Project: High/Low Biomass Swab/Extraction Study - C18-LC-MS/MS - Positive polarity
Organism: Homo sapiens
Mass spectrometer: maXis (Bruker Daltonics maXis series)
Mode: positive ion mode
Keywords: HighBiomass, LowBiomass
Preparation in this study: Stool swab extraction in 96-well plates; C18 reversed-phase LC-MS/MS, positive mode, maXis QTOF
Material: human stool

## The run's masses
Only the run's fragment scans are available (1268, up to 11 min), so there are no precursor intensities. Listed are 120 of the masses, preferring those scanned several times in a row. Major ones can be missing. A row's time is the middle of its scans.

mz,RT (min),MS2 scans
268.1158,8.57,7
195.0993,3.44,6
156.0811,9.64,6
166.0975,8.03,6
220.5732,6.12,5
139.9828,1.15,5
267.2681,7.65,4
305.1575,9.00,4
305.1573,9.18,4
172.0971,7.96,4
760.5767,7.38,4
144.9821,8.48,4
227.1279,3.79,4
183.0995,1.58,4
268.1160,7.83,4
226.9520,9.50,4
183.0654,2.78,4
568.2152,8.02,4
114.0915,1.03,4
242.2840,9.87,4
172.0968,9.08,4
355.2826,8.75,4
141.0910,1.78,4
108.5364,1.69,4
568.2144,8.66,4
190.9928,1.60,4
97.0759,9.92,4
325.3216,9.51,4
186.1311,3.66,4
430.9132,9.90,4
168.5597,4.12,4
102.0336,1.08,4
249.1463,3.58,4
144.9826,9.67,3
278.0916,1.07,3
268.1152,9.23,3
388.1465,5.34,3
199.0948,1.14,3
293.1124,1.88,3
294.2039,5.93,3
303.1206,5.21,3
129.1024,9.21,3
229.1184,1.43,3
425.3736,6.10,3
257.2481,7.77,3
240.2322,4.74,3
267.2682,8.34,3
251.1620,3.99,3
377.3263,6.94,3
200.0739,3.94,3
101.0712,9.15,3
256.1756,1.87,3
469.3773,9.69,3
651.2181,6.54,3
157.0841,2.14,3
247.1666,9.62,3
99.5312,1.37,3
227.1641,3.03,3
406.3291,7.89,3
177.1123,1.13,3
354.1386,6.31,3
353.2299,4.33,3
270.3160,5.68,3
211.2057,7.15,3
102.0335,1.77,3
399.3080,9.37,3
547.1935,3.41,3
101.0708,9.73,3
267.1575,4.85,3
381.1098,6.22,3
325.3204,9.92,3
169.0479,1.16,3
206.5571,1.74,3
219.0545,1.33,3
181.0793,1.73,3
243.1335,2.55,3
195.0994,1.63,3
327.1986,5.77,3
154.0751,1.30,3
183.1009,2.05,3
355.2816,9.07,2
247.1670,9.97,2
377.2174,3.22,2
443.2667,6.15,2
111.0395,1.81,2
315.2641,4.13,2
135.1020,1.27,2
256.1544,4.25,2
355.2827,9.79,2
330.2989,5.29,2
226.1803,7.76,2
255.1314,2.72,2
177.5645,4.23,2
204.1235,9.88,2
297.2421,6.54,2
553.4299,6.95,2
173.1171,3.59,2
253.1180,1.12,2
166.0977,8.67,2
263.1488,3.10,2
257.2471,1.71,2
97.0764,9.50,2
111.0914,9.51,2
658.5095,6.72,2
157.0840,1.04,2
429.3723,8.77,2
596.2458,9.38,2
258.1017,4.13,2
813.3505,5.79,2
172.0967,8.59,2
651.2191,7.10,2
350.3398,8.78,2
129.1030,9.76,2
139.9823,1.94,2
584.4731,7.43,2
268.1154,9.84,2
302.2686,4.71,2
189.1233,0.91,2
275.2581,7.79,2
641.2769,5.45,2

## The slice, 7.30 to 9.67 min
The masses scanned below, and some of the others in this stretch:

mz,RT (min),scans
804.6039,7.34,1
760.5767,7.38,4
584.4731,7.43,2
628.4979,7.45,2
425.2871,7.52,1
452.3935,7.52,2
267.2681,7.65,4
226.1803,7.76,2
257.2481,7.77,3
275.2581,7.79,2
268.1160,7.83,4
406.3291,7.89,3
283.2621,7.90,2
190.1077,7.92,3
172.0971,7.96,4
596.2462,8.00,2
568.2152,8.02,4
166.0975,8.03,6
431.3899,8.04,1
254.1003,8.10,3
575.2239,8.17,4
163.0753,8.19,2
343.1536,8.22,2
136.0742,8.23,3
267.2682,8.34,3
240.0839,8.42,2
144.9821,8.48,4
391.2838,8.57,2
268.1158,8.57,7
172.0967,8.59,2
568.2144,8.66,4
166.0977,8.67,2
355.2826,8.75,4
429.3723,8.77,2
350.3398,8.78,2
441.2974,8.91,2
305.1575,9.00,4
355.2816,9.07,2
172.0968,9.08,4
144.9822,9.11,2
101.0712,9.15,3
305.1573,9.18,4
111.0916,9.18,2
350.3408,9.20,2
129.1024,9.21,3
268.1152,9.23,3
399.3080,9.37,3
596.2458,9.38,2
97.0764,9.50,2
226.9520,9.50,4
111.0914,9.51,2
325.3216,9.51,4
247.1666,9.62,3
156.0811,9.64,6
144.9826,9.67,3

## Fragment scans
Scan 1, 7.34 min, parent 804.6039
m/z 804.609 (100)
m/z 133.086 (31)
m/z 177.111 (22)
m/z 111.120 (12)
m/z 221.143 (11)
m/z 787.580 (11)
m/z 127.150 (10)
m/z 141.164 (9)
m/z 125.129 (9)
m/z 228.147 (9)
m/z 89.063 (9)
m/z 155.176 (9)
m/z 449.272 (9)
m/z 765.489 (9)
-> Losses from the precursor: NH3 to 787.580. Fragments with one fitting formula: 141.164 C10H21+.

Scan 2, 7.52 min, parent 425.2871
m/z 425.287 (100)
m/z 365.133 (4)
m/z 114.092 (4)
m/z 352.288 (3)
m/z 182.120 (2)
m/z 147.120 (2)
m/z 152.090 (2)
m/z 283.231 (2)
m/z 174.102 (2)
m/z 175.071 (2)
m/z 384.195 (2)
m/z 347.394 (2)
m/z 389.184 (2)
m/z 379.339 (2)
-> Tentative composition C22H42NaO6+. This ion alone may not settle the call.

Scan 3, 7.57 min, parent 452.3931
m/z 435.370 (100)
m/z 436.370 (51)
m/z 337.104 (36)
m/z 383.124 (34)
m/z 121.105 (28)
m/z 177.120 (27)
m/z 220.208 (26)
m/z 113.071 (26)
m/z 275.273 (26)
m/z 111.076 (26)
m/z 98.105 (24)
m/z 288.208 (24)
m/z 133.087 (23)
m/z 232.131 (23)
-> Tentative composition C24H54NO6+. This scan alone may not settle the call. Much of the strong signal is not assigned to this ion.

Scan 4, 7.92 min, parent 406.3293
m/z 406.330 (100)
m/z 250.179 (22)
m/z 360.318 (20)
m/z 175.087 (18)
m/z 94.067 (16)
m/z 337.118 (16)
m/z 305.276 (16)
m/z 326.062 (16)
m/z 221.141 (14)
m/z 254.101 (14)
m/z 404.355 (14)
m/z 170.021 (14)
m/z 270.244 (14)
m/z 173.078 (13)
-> Tentative composition C23H45NNaO3+. This ion alone may not settle the call.

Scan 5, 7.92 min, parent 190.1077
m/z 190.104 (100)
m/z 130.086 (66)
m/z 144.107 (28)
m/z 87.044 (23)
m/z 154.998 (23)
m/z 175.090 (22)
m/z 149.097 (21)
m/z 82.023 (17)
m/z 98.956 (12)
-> Losses from the precursor: C2H4O2 to 130.086. Fragments with one fitting formula: 87.044 C4H7O2+.

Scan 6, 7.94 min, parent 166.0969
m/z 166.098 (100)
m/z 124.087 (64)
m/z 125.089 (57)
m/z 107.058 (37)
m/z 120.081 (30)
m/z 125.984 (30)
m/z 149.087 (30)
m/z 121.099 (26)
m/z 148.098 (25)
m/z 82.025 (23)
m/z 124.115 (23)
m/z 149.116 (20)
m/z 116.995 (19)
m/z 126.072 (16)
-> Tentative composition C8H12N3O+. This scan alone may not settle the call. Much of the strong signal is not assigned to this ion.

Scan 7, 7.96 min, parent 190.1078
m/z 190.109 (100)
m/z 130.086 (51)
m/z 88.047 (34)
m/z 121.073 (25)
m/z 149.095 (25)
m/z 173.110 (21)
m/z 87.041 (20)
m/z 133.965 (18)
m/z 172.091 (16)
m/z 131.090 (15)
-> Tentative composition C8H16NO4+.

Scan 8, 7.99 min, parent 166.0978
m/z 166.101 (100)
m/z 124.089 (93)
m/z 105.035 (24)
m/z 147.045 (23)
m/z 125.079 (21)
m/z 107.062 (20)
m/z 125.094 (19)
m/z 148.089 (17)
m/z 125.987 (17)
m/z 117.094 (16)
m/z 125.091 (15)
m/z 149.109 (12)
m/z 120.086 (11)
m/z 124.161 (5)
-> Tentative formulas, best first: C8H12N3O+ 0.22.

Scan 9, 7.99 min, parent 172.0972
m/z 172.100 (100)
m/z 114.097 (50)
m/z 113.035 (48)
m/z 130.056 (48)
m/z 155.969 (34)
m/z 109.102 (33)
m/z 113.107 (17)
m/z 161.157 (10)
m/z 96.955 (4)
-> Fragments with one fitting formula: 109.102 C8H13+.

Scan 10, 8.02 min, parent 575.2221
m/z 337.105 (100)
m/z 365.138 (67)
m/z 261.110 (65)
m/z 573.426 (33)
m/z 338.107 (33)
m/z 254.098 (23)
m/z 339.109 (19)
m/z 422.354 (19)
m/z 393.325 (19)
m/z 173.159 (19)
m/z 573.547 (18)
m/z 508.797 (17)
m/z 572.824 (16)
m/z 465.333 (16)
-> Tentative formulas, best first: C26H36N2NaO11+ 0.08.

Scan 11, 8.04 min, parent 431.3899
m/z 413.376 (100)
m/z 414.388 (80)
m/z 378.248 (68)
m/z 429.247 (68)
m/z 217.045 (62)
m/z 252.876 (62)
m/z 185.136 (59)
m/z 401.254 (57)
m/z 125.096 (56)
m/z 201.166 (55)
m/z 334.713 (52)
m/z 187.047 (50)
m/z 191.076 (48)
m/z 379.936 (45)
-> Tentative composition C29H51O2+. Much of the strong signal is not assigned to this ion.

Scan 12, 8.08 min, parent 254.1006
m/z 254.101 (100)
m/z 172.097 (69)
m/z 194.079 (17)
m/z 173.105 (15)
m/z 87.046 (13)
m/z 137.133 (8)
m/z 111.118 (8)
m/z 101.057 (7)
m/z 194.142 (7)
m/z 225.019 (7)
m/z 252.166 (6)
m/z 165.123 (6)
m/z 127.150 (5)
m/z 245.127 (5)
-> Tentative composition C10H17NNaO5+. (p = 0.57).
Peaks: m/z 111.118 C8H15+; m/z 172.097 C8H14NO3+; m/z 194.079 C8H13NNaO3+; m/z 254.101 C10H17NNaO5+ (precursor)
Possible structures for C10H17NO5 [M+Na]+ (probability): 2-[acetyl(2-acetyloxyethyl)amino]ethyl acetate, CC(=O)OCCN(CCOC(C)=O)C(C)=O, p=0.38; something else, p=0.62

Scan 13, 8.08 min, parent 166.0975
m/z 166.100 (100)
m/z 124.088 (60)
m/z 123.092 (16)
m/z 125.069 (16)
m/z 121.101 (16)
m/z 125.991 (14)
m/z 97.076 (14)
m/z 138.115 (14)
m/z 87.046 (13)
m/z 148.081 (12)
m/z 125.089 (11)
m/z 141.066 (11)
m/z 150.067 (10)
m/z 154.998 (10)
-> Losses from the precursor: C2H2O to 124.088, HNCO to 123.092. Fragments with one fitting formula: 123.092 C7H11N2+, 97.076 C5H9N2+, 87.046 C4H7O2+.

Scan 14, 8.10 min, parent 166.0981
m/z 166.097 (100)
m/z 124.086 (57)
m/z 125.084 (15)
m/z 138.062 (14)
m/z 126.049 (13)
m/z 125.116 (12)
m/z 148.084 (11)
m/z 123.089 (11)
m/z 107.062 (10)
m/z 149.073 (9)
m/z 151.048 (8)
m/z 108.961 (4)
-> Tentative composition C8H12N3O+. This scan alone may not settle the call.

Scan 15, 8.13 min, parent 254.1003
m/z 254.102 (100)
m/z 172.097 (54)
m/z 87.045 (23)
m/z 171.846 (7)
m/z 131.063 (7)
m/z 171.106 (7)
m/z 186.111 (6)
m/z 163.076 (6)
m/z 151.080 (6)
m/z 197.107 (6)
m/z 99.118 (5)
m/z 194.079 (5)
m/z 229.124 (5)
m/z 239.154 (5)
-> Tentative composition C10H17NNaO5+. (p = 0.57).
Peaks: m/z 87.045 C4H7O2+; m/z 99.118 C7H15+; m/z 163.076 C10H11O2+; m/z 172.097 C8H14NO3+; m/z 194.079 C8H13NNaO3+; m/z 254.102 C10H17NNaO5+ (precursor)
Possible structures for C10H17NO5 [M+Na]+ (probability): 2-[acetyl(2-acetyloxyethyl)amino]ethyl acetate, CC(=O)OCCN(CCOC(C)=O)C(C)=O, p=0.39; something else, p=0.61

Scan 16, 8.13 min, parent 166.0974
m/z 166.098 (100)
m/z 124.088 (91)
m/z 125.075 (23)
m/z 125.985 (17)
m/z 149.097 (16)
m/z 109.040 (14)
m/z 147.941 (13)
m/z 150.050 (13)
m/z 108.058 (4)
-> C8H12N3O+; most likely C8H11N3O as [M+H]+. No structure assigned. This scan alone may not settle the call. (p = 0.74).
Peaks: m/z 109.040 C5H5N2O+; m/z 124.088 C6H10N3+; m/z 166.098 C8H12N3O+ (precursor)

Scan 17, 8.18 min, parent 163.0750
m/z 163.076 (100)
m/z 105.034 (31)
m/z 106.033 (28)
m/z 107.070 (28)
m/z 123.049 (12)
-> Tentative composition C10H11O2+. This scan alone may not settle the call.

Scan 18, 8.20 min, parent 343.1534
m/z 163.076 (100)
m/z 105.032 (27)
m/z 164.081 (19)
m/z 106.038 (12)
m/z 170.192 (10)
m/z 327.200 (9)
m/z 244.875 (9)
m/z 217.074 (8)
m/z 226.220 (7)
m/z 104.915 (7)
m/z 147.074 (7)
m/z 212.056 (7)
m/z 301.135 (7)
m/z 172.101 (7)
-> Tentatively Di(propylene glycol) dibenzoate, CC(COCC(C)OC(=O)c1ccccc1)OC(=O)c1ccccc1 (C20H22O5, [M+H]+). (p = 0.63).
Peaks: m/z 105.032 C7H5O+; m/z 163.076 C10H11O2+
Possible structures for C20H22O5 [M+H]+ (probability): Di(propylene glycol) dibenzoate, CC(COCC(C)OC(=O)c1ccccc1)OC(=O)c1ccccc1, p=0.63; 2-(2-benzoyloxypropoxy)propyl benzoate, CC(COC(=O)c1ccccc1)OCC(C)OC(=O)c1ccccc1, p=0.09; 3-(3-benzoyloxypropoxy)propyl benzoate, O=C(OCCCOCCCOC(=O)c1ccccc1)c1ccccc1, p=0.06; something else, p=0.22

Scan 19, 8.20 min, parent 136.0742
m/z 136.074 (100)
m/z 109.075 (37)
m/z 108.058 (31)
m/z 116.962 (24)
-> Tentative composition C6H11NNaO+. This scan alone may not settle the call.

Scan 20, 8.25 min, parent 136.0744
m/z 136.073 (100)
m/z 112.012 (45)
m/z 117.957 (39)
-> Tentative composition C6H11NNaO+. This ion alone may not settle the call.

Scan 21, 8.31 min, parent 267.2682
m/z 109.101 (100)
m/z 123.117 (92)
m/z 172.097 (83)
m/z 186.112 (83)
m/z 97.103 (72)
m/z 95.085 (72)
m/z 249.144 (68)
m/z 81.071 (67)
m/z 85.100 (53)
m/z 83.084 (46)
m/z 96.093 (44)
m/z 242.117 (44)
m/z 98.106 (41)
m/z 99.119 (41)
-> Composition C18H35O+; not identified further. Much of the strong signal is not assigned to this ion.

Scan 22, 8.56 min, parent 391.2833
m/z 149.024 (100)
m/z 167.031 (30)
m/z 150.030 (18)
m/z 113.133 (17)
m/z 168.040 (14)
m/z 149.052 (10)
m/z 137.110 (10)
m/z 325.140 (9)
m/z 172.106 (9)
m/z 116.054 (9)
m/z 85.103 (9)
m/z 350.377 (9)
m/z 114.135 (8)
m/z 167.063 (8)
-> C24H39O4+; most likely C24H38O4 as [M+H]+. No structure assigned. (p = 0.83). Likely class: Benzene and substituted derivatives.
Peaks: m/z 113.133 C8H17+; m/z 149.024 C8H5O3+

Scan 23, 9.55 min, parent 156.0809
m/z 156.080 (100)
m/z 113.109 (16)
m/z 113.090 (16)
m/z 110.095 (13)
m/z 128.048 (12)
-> Tentative composition C11H10N+. This scan alone may not settle the call.

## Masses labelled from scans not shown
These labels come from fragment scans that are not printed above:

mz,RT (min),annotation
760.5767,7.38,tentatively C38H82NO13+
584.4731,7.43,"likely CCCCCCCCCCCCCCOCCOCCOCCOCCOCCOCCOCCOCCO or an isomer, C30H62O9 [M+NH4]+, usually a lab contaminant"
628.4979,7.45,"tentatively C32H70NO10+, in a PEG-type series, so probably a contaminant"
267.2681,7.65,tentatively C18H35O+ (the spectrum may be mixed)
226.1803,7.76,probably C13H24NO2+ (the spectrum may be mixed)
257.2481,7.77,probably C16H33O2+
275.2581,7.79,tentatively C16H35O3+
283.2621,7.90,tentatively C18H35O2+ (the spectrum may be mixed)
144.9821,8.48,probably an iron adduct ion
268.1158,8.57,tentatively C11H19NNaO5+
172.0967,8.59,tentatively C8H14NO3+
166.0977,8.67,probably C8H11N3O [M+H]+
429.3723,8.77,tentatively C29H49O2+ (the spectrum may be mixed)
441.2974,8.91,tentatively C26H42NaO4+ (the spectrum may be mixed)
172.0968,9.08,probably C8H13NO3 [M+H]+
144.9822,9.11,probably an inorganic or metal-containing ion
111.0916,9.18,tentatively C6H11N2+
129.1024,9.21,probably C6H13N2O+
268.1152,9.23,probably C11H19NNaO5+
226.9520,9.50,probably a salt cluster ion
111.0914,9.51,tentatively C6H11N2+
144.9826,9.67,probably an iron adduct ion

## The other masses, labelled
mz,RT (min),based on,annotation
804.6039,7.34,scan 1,not assigned
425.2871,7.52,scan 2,tentatively C22H42NaO6+
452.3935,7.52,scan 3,"tentatively C24H54NO6+ (the spectrum may be mixed), in a PEG-type series, so probably a contaminant"
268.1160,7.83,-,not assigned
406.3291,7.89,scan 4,tentatively C23H45NNaO3+
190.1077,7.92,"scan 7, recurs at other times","tentatively C8H16NO4+ (perhaps background, or a peak's tail)"
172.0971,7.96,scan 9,not assigned
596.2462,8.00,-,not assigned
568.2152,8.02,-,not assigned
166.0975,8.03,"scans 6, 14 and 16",probably C8H11N3O [M+H]+
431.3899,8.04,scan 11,tentatively C29H51O2+ (the spectrum may be mixed)
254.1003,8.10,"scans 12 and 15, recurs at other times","tentatively C10H17NNaO5+ (perhaps background, or a peak's tail)"
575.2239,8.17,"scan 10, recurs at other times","not assigned (perhaps background, or a peak's tail)"
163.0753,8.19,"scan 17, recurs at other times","tentatively C10H11O2+ (perhaps background, or a peak's tail)"
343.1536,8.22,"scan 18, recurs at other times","tentatively Di(propylene glycol) dibenzoate, C20H22O5 [M+H]+, usually a lab contaminant (perhaps background, or a peak's tail)"
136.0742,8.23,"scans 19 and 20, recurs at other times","tentatively C6H11NNaO+ (perhaps background, or a peak's tail)"
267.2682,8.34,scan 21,probably C18H35O+ (the spectrum may be mixed)
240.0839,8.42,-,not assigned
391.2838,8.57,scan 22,probably C24H38O4 [M+H]+
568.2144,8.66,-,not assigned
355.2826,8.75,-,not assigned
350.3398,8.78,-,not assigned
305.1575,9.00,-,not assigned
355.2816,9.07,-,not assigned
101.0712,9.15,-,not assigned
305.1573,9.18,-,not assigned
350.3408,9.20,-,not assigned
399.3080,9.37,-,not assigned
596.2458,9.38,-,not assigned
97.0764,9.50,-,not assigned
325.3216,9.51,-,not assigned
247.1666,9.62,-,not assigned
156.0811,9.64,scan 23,tentatively C11H10N+